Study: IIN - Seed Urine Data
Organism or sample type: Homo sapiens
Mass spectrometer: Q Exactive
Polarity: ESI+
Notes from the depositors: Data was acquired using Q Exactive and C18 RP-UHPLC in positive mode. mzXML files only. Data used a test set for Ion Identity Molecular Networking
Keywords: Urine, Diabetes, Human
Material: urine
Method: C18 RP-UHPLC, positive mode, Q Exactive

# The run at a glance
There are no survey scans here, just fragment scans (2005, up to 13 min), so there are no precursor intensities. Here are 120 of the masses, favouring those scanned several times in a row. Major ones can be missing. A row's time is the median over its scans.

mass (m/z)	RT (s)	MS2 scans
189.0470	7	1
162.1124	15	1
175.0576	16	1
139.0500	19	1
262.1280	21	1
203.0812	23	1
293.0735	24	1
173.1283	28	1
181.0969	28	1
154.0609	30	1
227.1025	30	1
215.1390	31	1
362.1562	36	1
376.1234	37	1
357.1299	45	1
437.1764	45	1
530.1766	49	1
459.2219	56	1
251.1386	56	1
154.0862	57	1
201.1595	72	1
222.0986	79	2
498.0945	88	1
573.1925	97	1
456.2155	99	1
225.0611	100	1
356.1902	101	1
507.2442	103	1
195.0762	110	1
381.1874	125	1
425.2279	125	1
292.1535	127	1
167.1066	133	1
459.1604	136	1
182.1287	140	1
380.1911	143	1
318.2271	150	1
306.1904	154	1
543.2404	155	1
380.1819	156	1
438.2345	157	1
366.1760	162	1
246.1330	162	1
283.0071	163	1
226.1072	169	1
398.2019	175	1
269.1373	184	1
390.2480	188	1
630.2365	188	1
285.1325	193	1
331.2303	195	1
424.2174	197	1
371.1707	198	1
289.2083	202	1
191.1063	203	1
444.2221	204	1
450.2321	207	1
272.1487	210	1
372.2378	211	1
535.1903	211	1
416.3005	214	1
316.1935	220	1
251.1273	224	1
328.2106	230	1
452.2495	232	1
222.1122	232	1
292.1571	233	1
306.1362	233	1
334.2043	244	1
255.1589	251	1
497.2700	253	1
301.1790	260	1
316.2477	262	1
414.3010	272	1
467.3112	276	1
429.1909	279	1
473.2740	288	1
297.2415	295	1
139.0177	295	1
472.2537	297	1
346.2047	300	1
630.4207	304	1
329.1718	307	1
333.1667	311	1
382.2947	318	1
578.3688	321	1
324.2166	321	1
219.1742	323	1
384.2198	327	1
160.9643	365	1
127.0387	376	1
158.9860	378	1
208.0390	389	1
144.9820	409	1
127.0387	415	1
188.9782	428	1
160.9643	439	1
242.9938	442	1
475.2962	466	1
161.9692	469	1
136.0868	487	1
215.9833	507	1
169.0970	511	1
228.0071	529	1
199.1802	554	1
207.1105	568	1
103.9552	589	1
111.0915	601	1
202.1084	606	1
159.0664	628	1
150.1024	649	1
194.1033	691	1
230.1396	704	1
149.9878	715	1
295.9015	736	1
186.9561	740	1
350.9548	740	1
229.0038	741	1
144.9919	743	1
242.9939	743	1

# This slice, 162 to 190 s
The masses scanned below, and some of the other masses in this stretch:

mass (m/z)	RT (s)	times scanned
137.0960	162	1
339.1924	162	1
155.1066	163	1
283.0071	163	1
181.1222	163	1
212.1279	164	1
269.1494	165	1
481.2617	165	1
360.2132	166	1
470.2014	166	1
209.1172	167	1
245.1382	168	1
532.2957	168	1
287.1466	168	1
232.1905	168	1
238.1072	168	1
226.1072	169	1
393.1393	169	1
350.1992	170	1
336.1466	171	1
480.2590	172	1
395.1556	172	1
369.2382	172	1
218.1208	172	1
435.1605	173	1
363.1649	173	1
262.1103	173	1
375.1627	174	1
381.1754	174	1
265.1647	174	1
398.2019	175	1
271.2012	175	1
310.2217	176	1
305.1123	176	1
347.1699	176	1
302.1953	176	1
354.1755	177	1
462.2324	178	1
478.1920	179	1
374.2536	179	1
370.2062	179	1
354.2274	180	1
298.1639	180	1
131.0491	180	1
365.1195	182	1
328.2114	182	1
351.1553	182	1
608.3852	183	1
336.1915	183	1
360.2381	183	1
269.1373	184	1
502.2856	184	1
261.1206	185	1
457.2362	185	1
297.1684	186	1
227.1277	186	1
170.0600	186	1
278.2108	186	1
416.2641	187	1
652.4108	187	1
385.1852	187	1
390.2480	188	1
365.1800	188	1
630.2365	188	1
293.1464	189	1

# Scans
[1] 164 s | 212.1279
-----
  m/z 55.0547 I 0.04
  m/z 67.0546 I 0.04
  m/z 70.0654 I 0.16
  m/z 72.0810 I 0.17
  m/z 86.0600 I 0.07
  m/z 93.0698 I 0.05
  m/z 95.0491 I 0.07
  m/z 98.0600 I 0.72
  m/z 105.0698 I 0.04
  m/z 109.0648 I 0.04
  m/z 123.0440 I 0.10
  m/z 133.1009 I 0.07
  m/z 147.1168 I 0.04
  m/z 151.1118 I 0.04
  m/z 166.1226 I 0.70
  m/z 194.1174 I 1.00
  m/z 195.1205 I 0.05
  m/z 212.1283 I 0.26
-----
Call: Ion C11H18NO3+, likely [M+H]+ of C11H17NO3; structure open.
Peak formulas, by exact mass:
- 70.0654 = C4H8N+
- 72.0810 = C4H10N+
- 86.0600 = C4H8NO+
- 93.0698 = C7H9+
- 95.0491 = C6H7O+
- 98.0600 = C5H8NO+
- 105.0698 = C8H9+
- 123.0440 = C7H7O2+ loss of C4H11NO
- 133.1009 = C10H13+ loss of CH5NO3
- 151.1118 = C10H15O+ loss of CH3NO2
- 166.1226 = C10H16NO+ loss of CH2O2
- 194.1174 = C11H16NO2+ loss of H2O
- 212.1283 = precursor

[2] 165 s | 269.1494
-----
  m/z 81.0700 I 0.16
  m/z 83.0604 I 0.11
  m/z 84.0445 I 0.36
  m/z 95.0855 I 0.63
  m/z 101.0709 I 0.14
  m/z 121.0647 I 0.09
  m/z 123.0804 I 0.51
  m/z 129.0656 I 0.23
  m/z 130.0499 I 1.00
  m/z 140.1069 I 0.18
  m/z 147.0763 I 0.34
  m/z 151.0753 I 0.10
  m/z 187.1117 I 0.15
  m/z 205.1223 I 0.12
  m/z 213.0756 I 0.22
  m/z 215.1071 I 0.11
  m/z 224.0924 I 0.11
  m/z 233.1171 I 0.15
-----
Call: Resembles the [M+H]+ spectrum of FA 10:2 amide of glutamine (m/z 297.1809); the precursor differs by -C2H4. Formula C13H20N2O4, [M+H]+. Likely change: C2H4 fewer (chain two carbons shorter). The formula is firmer than the structure.
Peak formulas, by exact mass:
- 81.0700 = C6H9+
- 83.0604 = C4H7N2+
- 84.0445 = C4H6NO+
- 95.0855 = C7H11+
- 101.0709 = C4H9N2O+
- 121.0647 = C8H9O+
- 123.0804 = C8H11O+
- 129.0656 = C5H9N2O2+
- 130.0499 = C5H8NO3+
- 140.1069 = C8H14NO+
- 147.0763 = C5H11N2O3+

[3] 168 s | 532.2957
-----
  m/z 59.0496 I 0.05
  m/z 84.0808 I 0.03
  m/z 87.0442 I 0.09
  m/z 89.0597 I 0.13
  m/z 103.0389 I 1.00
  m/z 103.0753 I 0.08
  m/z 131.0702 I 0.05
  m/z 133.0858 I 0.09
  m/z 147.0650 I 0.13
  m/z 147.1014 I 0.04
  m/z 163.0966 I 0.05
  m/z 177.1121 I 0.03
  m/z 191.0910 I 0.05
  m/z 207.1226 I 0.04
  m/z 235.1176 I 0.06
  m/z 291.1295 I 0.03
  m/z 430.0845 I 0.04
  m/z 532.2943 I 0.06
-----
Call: Ion C22H46NO13+, likely [M+NH4]+ of C22H42O13; structure open. Class: Carboxylic acids and derivatives.
Chance of each structure for C22H42O13 [M+NH4]+:
- COC(=O)CCOCCOCCOCCOCCOCCOCCOCCOCCOCC(=O)O: 21%
- O=CCOCCOCCOCCOCCOCCOCCOCCOCCOCCOCC(=O)O: 18%
- COC(=O)COCCOCCOCCOCCOCCOCCOCCOCCOCC(=O)OC: 6%
- CC(=O)OCCOCCOCCOCCOCCOCCOCCOCCOCCOCC(=O)O: 6%
- other: 49%
Peak formulas, by exact mass:
- 59.0496 = C3H7O+
- 87.0442 = C4H7O2+
- 89.0597 = C4H9O2+
- 103.0389 = C4H7O3+
- 103.0753 = C5H11O2+
- 131.0702 = C6H11O3+
- 133.0858 = C6H13O3+
- 147.0650 = C6H11O4+
- 147.1014 = C7H15O3+
- 163.0966 = C7H15O4+
- 191.0910 = C8H15O5+
- 207.1226 = C9H19O5+
- 235.1176 = C10H19O6+
- 532.2943 = precursor

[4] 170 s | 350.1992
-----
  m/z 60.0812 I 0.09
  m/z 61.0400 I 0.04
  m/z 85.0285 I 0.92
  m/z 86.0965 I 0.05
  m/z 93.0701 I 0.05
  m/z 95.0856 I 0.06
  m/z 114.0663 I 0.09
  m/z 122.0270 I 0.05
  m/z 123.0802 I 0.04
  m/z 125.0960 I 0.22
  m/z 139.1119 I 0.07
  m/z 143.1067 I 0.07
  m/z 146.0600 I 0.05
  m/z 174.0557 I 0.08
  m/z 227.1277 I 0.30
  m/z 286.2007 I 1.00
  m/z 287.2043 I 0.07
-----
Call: Best ion formula, uncertain: C16H32NO5S+.
Peak formulas, by exact mass:
- 60.0812 = C3H10N+
- 85.0285 = C4H5O2+
- 86.0965 = C5H12N+
- 93.0701 = C7H9+
- 95.0856 = C7H11+
- 122.0270 = C3H8NO2S+
- 123.0802 = C8H11O+
- 125.0960 = C8H13O+
- 139.1119 = C9H15O+
- 143.1067 = C8H15O2+
- 146.0600 = C9H8NO+
- 227.1277 = C12H19O4+
- 286.2007 = C15H28NO4+ loss of CH4OS

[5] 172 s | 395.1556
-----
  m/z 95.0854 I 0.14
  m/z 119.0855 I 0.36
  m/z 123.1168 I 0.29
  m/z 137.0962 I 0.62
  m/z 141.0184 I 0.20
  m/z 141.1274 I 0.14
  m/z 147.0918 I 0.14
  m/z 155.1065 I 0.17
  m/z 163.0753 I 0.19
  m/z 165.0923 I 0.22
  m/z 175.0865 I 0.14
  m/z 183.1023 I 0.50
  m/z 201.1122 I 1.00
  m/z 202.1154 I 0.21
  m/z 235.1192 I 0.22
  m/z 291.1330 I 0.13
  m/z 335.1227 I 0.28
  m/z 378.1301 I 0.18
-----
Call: Precursor loses NH3 to 378.1301. Ranked ion formulas (unconfirmed): C17H23N4O7+ 0.82. Top candidate: [M+H]+ of C17H22N4O7. Under C17H23N4O7+: assigned ions: 378.1301 C17H20N3O7+, 335.1227 C16H19N2O6+, 291.1330 C15H19N2O4+, 235.1192 C11H15N4O2+, 201.1122 C10H17O4+, 183.1023 C10H15O3+, 175.0865 C10H11N2O+, 163.0753 C10H11O2+, 155.1065 C9H15O2+, 147.0918 C9H11N2+, 141.1274 C9H17O+, 141.0184 C6H5O4+, 137.0962 C9H13O+, 123.1168 C9H15+, 119.0855 C9H11+, 95.0854 C7H11+. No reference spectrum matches.

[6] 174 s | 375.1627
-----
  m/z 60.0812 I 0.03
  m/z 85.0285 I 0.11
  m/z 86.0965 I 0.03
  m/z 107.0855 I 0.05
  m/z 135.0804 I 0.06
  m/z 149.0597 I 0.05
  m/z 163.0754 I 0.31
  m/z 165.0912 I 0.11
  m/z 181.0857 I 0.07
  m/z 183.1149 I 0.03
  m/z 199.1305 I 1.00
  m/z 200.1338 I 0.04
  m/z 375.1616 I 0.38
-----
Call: Ion C15H28NaO9+, likely [M+Na]+ of C15H28O9; structure open. Class: Organooxygen compounds. This ion alone may not settle the call.
Peak formulas, by exact mass:
- 85.0285 = C4H5O2+
- 107.0855 = C8H11+
- 135.0804 = C9H11O+
- 149.0597 = C9H9O2+
- 163.0754 = C10H11O2+
- 165.0912 = C10H13O2+
- 181.0857 = C10H13O3+
- 199.1305 = C9H20NaO3+
- 375.1616 = precursor

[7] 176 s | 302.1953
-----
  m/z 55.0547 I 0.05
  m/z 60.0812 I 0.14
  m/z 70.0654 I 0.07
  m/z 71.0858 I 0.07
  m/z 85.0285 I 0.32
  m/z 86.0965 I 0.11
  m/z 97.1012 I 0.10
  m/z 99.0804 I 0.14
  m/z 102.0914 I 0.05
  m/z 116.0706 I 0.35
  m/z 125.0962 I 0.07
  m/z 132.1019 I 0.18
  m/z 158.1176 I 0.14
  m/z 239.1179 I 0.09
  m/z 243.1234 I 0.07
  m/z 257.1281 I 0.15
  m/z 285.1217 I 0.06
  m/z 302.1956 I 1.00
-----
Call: Fragments are those of a acylcarnitine. Mass fits CAR 8:1;O, C15H27NO5, as [M+H]+.
Peak formulas, by exact mass:
- 55.0547 = C4H7+
- 60.0812 = C3H10N+
- 70.0654 = C4H8N+
- 71.0858 = C5H11+
- 85.0285 = C4H5O2+
- 86.0965 = C5H12N+
- 97.1012 = C7H13+
- 99.0804 = C6H11O+
- 102.0914 = C5H12NO+
- 116.0706 = C5H10NO2+
- 125.0962 = C8H13O+
- 132.1019 = C6H14NO2+
- 158.1176 = C8H16NO2+
- 243.1234 = C12H19O5+ loss of C3H9N
- 302.1956 = precursor

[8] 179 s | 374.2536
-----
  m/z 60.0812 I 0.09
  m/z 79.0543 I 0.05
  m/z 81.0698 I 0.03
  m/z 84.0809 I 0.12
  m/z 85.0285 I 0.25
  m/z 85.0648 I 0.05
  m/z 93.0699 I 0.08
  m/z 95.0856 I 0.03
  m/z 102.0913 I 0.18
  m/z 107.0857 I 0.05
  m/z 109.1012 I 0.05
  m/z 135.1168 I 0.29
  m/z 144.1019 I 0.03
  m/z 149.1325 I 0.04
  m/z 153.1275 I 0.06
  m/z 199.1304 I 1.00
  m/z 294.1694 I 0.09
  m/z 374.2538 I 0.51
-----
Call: Ion C19H36NO6+, likely [M+H]+ of C19H35NO6; structure open.

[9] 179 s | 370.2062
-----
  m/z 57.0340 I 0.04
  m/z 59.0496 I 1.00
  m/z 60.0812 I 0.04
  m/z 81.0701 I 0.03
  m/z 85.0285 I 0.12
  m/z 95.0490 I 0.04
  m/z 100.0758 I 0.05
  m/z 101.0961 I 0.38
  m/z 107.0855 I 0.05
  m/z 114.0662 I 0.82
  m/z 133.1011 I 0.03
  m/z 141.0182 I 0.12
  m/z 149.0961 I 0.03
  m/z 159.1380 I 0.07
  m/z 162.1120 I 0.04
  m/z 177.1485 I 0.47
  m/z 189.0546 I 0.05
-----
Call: Ion C15H32NO9+, likely [M+NH4]+ of C15H28O9; structure open. Class: Organooxygen compounds.
Peak formulas, by exact mass:
- 59.0496 = C3H7O+
- 85.0285 = C4H5O2+
- 101.0961 = C6H13O+
- 107.0855 = C8H11+
- 141.0182 = C6H5O4+
- 159.1380 = C9H19O2+
- 162.1120 = C7H16NO3+
- 177.1485 = C9H21O3+
- 189.0546 = C11H9O3+

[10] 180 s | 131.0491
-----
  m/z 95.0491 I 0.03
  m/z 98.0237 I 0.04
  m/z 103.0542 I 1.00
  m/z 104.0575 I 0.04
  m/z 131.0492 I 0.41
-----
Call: Composition C9H7O+; not identified further.
Peak formulas, by exact mass:
- 103.0542 = C8H7+ loss of CO
- 131.0492 = precursor

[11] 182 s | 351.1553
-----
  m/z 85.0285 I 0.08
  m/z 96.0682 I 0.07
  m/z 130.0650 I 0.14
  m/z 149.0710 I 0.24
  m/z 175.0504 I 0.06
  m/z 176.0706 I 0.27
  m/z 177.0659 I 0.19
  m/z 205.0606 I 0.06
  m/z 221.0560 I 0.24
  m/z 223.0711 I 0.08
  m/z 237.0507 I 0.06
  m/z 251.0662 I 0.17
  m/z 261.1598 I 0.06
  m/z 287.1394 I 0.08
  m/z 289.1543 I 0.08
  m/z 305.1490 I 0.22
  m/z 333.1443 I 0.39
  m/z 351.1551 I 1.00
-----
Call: Composition C17H23N2O6+; not identified further.
Peak formulas, by exact mass:
- 85.0285 = C4H5O2+
- 130.0650 = C9H8N+
- 149.0710 = C8H9N2O+
- 175.0504 = C9H7N2O2+
- 176.0706 = C10H10NO2+
- 177.0659 = C9H9N2O2+
- 205.0606 = C10H9N2O3+
- 221.0560 = C10H9N2O4+
- 223.0711 = C10H11N2O4+
- 237.0507 = C10H9N2O5+
- 251.0662 = C11H11N2O5+
- 261.1598 = C15H21N2O2+ loss of C2H2O4
- 287.1394 = C16H19N2O3+ loss of CH2O2 + H2O
- 289.1543 = C16H21N2O3+ loss of CH2O3
- 305.1490 = C16H21N2O4+ loss of CH2O2
- 333.1443 = C17H21N2O5+ loss of H2O
- 351.1551 = precursor

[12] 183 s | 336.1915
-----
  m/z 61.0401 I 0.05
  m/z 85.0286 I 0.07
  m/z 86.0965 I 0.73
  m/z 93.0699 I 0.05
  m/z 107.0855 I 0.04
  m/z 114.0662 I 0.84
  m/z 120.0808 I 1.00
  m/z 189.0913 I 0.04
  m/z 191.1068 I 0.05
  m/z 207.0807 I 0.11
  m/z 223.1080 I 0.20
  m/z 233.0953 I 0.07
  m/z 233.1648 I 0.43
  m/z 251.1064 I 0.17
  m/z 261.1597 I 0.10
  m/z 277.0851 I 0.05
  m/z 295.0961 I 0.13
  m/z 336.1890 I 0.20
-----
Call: Tentatively Leu-Phe-Gly, CC(C)CC(N)C(=O)NC(Cc1ccccc1)C(=O)NCC(=O)O or a related isomer (C17H25N3O4, [M+H]+). Class: Polypeptides.
Chance of each structure for C17H25N3O4 [M+H]+:
- Leu-Phe-Gly, CC(C)CC(N)C(=O)NC(Cc1ccccc1)C(=O)NCC(=O)O: 20%
- other: 80%
Peak formulas, by exact mass:
- 85.0286 = C4H5O2+
- 86.0965 = C5H12N+
- 93.0699 = C7H9+
- 114.0662 = C4H8N3O+
- 120.0808 = C8H10N+
- 191.1068 = C12H15O2+
- 207.0807 = C15H11O+
- 223.1080 = C11H15N2O3+
- 233.1648 = C14H21N2O+
- 261.1597 = C15H21N2O2+ loss of C2H5NO2
- 336.1890 = precursor

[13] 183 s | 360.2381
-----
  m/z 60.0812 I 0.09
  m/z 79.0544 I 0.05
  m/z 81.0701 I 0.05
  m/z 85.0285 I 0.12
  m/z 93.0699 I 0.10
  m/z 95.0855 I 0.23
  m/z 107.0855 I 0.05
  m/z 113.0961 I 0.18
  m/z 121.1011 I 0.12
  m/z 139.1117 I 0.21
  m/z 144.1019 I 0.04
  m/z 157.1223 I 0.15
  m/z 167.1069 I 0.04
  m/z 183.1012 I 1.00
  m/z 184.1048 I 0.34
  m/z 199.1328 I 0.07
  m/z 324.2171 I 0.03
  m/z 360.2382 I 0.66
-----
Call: Best ion formula, uncertain: C18H34NO6+.
Peak formulas, by exact mass:
- 60.0812 = C3H10N+
- 79.0544 = C6H7+
- 81.0701 = C6H9+
- 85.0285 = C4H5O2+
- 93.0699 = C7H9+
- 95.0855 = C7H11+
- 107.0855 = C8H11+
- 113.0961 = C7H13O+
- 121.1011 = C9H13+
- 139.1117 = C9H15O+
- 157.1223 = C9H17O2+
- 167.1069 = C10H15O2+
- 183.1012 = C10H15O3+
- 199.1328 = C11H19O3+
- 360.2382 = precursor

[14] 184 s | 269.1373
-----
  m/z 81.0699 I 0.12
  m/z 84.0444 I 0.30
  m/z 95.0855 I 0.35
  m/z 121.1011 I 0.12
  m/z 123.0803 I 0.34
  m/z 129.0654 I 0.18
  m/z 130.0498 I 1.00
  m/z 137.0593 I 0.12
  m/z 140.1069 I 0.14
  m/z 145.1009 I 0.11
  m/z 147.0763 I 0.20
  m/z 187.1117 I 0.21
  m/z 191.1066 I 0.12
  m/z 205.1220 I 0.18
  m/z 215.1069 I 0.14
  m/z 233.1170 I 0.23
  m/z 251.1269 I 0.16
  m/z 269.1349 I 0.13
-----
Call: Best ion formula, uncertain: C14H21O5+. A better scan would help confirm this.
Peak formulas, by exact mass:
- 81.0699 = C6H9+
- 95.0855 = C7H11+
- 121.1011 = C9H13+
- 123.0803 = C8H11O+
- 137.0593 = C8H9O2+
- 145.1009 = C11H13+
- 187.1117 = C13H15O+
- 191.1066 = C12H15O2+ loss of C2H6O3
- 205.1220 = C13H17O2+ loss of CH2O2 + H2O
- 215.1069 = C14H15O2+ loss of 3 H2O
- 233.1170 = C14H17O3+ loss of 2 H2O
- 251.1269 = C14H19O4+ loss of H2O

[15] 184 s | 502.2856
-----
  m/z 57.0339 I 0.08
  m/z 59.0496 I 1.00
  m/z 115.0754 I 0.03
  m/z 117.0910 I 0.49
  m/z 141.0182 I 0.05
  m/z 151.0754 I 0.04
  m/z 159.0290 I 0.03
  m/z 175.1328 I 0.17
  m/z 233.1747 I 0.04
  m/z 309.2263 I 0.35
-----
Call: Ion C21H44NO12+, likely [M+NH4]+ of C21H40O12; structure open. Class: Organooxygen compounds.
Peak formulas, by exact mass:
- 57.0339 = C3H5O+
- 59.0496 = C3H7O+
- 117.0910 = C6H13O2+
- 141.0182 = C6H5O4+
- 151.0754 = C9H11O2+
- 175.1328 = C9H19O3+
- 309.2263 = C15H33O6+

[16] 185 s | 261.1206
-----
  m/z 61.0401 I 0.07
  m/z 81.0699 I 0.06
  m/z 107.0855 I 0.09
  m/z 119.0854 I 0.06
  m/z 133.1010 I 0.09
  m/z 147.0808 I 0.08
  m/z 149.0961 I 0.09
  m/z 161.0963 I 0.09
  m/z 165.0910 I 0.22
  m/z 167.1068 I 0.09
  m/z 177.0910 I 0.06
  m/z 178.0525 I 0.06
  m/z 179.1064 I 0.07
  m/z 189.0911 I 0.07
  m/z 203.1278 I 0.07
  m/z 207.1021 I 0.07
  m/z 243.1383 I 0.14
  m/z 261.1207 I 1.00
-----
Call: Ion C12H18N2NaO3+, likely [M+Na]+ of C12H18N2O3; structure open. This ion alone may not settle the call.
Peak formulas, by exact mass:
- 81.0699 = C6H9+
- 107.0855 = C8H11+
- 119.0854 = C9H11+
- 133.1010 = C10H13+
- 147.0808 = C10H11O+
- 149.0961 = C10H13O+
- 161.0963 = C11H13O+
- 165.0910 = C10H13O2+ loss of C2H5N2NaO
- 167.1068 = C10H15O2+ loss of C2H3N2NaO
- 177.0910 = C11H13O2+ loss of CH5N2NaO
- 179.1064 = C11H15O2+ loss of CH3N2NaO
- 189.0911 = C12H13O2+
- 207.1021 = C12H15O3+ loss of H3N2Na
- 261.1207 = precursor

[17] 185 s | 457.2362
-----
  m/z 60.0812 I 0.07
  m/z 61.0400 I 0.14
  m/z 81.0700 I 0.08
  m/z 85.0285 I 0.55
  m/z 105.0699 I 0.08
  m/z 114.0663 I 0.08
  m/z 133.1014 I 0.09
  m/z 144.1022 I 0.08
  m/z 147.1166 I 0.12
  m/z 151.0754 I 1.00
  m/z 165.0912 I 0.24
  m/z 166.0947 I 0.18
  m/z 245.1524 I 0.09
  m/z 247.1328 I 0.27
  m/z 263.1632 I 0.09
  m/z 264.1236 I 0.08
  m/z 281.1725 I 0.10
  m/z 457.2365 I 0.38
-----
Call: Low-mass fragments fit 147.1166 C11H15+, 144.1022 C7H14NO2+, 133.1014 C10H13+, 114.0663 C4H8N3O+, 105.0699 C8H9+, 85.0285 C4H5O2+, 81.0700 C6H9+, 60.0812 C3H10N+. Commonly read as 85.0285 (the acylcarnitine marker), though other structures fit. Ranked ion formulas (unconfirmed): C22H37N2O6S+ 0.23. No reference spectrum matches.

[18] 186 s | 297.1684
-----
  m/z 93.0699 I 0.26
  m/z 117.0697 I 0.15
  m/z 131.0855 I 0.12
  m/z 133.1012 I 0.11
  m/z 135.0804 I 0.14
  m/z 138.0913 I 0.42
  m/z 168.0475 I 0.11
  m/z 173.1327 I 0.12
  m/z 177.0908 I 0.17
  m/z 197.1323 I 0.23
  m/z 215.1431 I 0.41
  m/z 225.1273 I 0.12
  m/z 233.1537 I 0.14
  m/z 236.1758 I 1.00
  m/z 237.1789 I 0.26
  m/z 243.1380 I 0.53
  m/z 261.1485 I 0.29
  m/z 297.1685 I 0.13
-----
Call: Best ion formula, uncertain: C16H25O5+. This ion alone may not settle the call.
Peak formulas, by exact mass:
- 93.0699 = C7H9+
- 117.0697 = C9H9+
- 131.0855 = C10H11+
- 133.1012 = C10H13+
- 135.0804 = C9H11O+
- 173.1327 = C13H17+
- 177.0908 = C11H13O2+
- 197.1323 = C15H17+
- 215.1431 = C15H19O+
- 225.1273 = C16H17O+
- 233.1537 = C15H21O2+ loss of CH2O2 + H2O
- 243.1380 = C16H19O2+ loss of 3 H2O
- 261.1485 = C16H21O3+ loss of 2 H2O
- 297.1685 = precursor

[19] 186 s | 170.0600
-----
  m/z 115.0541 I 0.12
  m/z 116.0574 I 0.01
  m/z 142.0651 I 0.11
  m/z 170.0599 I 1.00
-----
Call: Ion C11H8NO+, likely [M+H]+ of C11H7NO; structure open.
Chance of each structure:
- 3-amino-2-naphthoic acid, Nc1cc2ccccc2cc1C(=O)O as [M+H-H2O]+: 16%
- O=C1Cc2cncc3cccc1c23 as [M+H]+: 3%
- other: 81%
Peak formulas, by exact mass:
- 115.0541 = C9H7+ loss of C2HNO
- 142.0651 = C10H8N+ loss of CO
- 170.0599 = precursor

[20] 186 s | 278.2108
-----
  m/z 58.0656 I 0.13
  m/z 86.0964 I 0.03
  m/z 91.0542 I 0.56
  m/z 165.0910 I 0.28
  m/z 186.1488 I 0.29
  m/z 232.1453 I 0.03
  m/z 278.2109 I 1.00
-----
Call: Ion C17H28NO2+, likely [M]+ of C17H28NO2; structure open.
Chance of each structure for C17H28NO2 [M]+:
- C[N+](C)(CCCCCCCC(=O)O)Cc1ccccc1 (in silico): 20%
- other: 80%
Peak formulas, by exact mass:
- 58.0656 = C3H8N+
- 86.0964 = C5H12N+
- 91.0542 = C7H7+
- 165.0910 = C10H13O2+
- 186.1488 = C10H20NO2+ loss of C7H8
- 278.2109 = precursor

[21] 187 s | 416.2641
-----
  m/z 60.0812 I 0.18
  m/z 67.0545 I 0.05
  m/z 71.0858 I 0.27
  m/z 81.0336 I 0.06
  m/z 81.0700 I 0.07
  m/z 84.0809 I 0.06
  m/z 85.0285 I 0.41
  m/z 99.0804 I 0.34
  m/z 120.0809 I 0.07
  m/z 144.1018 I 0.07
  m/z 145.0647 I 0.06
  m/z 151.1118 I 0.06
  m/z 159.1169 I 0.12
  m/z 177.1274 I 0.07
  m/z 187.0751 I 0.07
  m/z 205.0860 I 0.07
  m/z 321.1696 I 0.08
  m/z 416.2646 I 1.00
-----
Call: A weak lead: CAR 14:2;O3, C21H37NO7, [M+H]+.
Peak formulas, by exact mass:
- 60.0812 = C3H10N+
- 67.0545 = C5H7+
- 71.0858 = C5H11+
- 81.0336 = C5H5O+
- 81.0700 = C6H9+
- 84.0809 = C5H10N+
- 85.0285 = C4H5O2+
- 99.0804 = C6H11O+
- 120.0809 = C8H10N+
- 144.1018 = C7H14NO2+
- 145.0647 = C10H9O+
- 151.1118 = C10H15O+
- 159.1169 = C12H15+
- 177.1274 = C12H17O+
- 187.0751 = C12H11O2+
- 205.0860 = C12H13O3+
- 321.1696 = C18H25O5+
- 416.2646 = precursor

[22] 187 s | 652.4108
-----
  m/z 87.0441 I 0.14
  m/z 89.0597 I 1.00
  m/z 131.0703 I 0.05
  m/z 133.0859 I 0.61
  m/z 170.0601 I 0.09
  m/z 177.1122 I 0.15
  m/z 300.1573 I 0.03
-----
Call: [M+NH4]+ of C28H58O15. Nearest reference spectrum HO-PEG14-OH, OCCOCCOCCOCCOCCOCCOCCOCCOCCOCCOCCOCCOCCOCCO; the fit is partial, so an isomer is as likely.
Peak formulas, by exact mass:
- 87.0441 = C4H7O2+
- 89.0597 = C4H9O2+
- 131.0703 = C6H11O3+
- 133.0859 = C6H13O3+
- 177.1122 = C8H17O4+

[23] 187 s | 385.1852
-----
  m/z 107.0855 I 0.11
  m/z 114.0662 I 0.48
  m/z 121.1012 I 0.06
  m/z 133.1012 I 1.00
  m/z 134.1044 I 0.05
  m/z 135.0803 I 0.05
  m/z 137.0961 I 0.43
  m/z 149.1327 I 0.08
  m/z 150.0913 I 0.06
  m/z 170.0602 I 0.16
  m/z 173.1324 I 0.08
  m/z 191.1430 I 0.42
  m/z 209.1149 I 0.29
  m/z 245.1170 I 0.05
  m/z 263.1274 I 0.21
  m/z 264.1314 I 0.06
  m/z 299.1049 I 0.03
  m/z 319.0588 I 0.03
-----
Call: Ion C19H29O8+, likely [M+H]+ of C19H28O8; structure open. Class: Fatty Acyls.
Chance of each structure for C19H28O8 [M+H]+:
- CC1=CC(=O)CC(C)(C)C1C=CC(C)OC1OC(C(=O)O)C(O)C(O)C1O (in silico): 13%
- other: 87%
Peak formulas, by exact mass:
- 107.0855 = C8H11+
- 121.1012 = C9H13+
- 133.1012 = C10H13+
- 135.0803 = C9H11O+
- 137.0961 = C9H13O+
- 149.1327 = C11H17+
- 173.1324 = C13H17+
- 191.1430 = C13H19O+
- 263.1274 = C15H19O4+

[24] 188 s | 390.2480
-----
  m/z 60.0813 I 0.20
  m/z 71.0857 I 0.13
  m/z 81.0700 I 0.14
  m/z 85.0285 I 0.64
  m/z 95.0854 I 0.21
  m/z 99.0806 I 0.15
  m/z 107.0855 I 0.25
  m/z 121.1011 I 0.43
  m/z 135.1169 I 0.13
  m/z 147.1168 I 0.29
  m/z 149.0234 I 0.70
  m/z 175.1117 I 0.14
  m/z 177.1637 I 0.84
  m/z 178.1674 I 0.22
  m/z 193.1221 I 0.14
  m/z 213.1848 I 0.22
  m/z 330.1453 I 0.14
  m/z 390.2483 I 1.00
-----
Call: Best ion formula, uncertain: C19H36NO7+.
Peak formulas, by exact mass:
- 71.0857 = C5H11+
- 81.0700 = C6H9+
- 85.0285 = C4H5O2+
- 95.0854 = C7H11+
- 99.0806 = C6H11O+
- 107.0855 = C8H11+
- 121.1011 = C9H13+
- 135.1169 = C10H15+
- 147.1168 = C11H15+
- 149.0234 = C8H5O3+
- 175.1117 = C12H15O+
- 177.1637 = C13H21+
- 193.1221 = C12H17O2+
- 213.1848 = C13H25O2+
- 390.2483 = precursor

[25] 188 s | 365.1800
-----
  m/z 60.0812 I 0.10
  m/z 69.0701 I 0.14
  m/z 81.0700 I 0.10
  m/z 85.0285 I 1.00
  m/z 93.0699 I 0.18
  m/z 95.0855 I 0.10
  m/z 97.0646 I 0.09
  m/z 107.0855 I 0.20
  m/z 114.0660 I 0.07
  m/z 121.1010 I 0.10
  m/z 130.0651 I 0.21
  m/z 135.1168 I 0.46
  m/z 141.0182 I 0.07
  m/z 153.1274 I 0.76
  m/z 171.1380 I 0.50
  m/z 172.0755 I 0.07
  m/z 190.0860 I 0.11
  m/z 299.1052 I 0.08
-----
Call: Ion C16H29O9+, likely [M+H]+ of C16H28O9; structure open.
Peak formulas, by exact mass:
- 69.0701 = C5H9+
- 81.0700 = C6H9+
- 85.0285 = C4H5O2+
- 93.0699 = C7H9+
- 95.0855 = C7H11+
- 97.0646 = C6H9O+
- 107.0855 = C8H11+
- 121.1010 = C9H13+
- 135.1168 = C10H15+
- 141.0182 = C6H5O4+
- 153.1274 = C10H17O+
- 171.1380 = C10H19O2+

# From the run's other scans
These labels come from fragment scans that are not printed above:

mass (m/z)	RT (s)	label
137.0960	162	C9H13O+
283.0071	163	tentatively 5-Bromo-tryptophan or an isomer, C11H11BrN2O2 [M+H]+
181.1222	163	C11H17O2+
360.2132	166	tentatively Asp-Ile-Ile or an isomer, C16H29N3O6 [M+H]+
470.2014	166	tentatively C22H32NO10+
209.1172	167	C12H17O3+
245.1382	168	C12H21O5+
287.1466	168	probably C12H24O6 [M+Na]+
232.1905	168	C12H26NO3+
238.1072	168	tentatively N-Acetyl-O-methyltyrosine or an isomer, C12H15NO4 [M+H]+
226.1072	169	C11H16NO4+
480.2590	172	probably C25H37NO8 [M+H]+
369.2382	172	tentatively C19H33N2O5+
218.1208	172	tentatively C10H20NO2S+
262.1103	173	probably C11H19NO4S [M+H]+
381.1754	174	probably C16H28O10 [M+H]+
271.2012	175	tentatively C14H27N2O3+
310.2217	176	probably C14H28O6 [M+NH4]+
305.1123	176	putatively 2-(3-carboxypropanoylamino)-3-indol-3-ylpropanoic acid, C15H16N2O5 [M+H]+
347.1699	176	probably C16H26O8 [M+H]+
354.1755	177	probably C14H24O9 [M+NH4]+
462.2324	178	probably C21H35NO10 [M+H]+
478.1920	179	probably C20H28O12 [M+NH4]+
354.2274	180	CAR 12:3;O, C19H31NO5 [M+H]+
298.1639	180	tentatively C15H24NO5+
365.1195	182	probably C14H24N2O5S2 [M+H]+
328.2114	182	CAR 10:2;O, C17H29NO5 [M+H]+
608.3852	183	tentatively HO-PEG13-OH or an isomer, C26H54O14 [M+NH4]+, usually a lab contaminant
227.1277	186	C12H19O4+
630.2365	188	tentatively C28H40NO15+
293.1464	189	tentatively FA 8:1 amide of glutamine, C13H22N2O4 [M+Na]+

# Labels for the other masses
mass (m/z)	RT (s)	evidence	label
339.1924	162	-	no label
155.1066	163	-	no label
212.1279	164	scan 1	probably C11H17NO3 [M+H]+
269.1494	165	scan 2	probably C13H20N2O4 [M+H]+
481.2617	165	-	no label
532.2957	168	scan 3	probably C22H42O13 [M+NH4]+
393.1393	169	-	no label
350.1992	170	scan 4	tentatively C16H32NO5S+
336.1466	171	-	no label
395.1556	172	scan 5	no label
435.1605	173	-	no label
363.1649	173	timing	probably [M+H-H2O]+ of the molecule that gives 381.1754 (C16H28O10)
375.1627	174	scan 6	probably C15H28O9 [M+Na]+
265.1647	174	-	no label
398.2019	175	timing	probably [M+NH4]+ of the molecule that gives 381.1754 (C16H28O10)
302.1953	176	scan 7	CAR 8:1;O, C15H27NO5 [M+H]+
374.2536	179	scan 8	probably C19H35NO6 [M+H]+
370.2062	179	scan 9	probably C15H28O9 [M+NH4]+
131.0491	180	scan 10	C9H7O+
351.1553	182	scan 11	C17H23N2O6+
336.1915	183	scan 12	tentatively Leu-Phe-Gly or an isomer, C17H25N3O4 [M+H]+
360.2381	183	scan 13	tentatively C18H34NO6+
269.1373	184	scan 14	tentatively C14H21O5+
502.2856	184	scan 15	probably C21H40O12 [M+NH4]+
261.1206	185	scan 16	probably C12H18N2O3 [M+Na]+
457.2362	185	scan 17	no label
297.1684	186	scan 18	tentatively C16H25O5+
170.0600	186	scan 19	probably C11H7NO [M+H]+
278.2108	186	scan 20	probably C17H28NO2 [M]+
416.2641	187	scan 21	tentatively CAR 14:2;O3, C21H37NO7 [M+H]+
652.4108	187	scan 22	tentatively HO-PEG14-OH or an isomer, C28H58O15 [M+NH4]+, usually a lab contaminant
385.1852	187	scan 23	probably C19H28O8 [M+H]+
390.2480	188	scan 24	tentatively C19H36NO7+
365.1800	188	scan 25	probably C16H28O9 [M+H]+

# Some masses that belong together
- At 174 s, 3 masses probably come from one molecule, C16H28O10: 381.1754 [M+H]+, 398.2019 [M+NH4]+ and 363.1649 [M+H-H2O]+.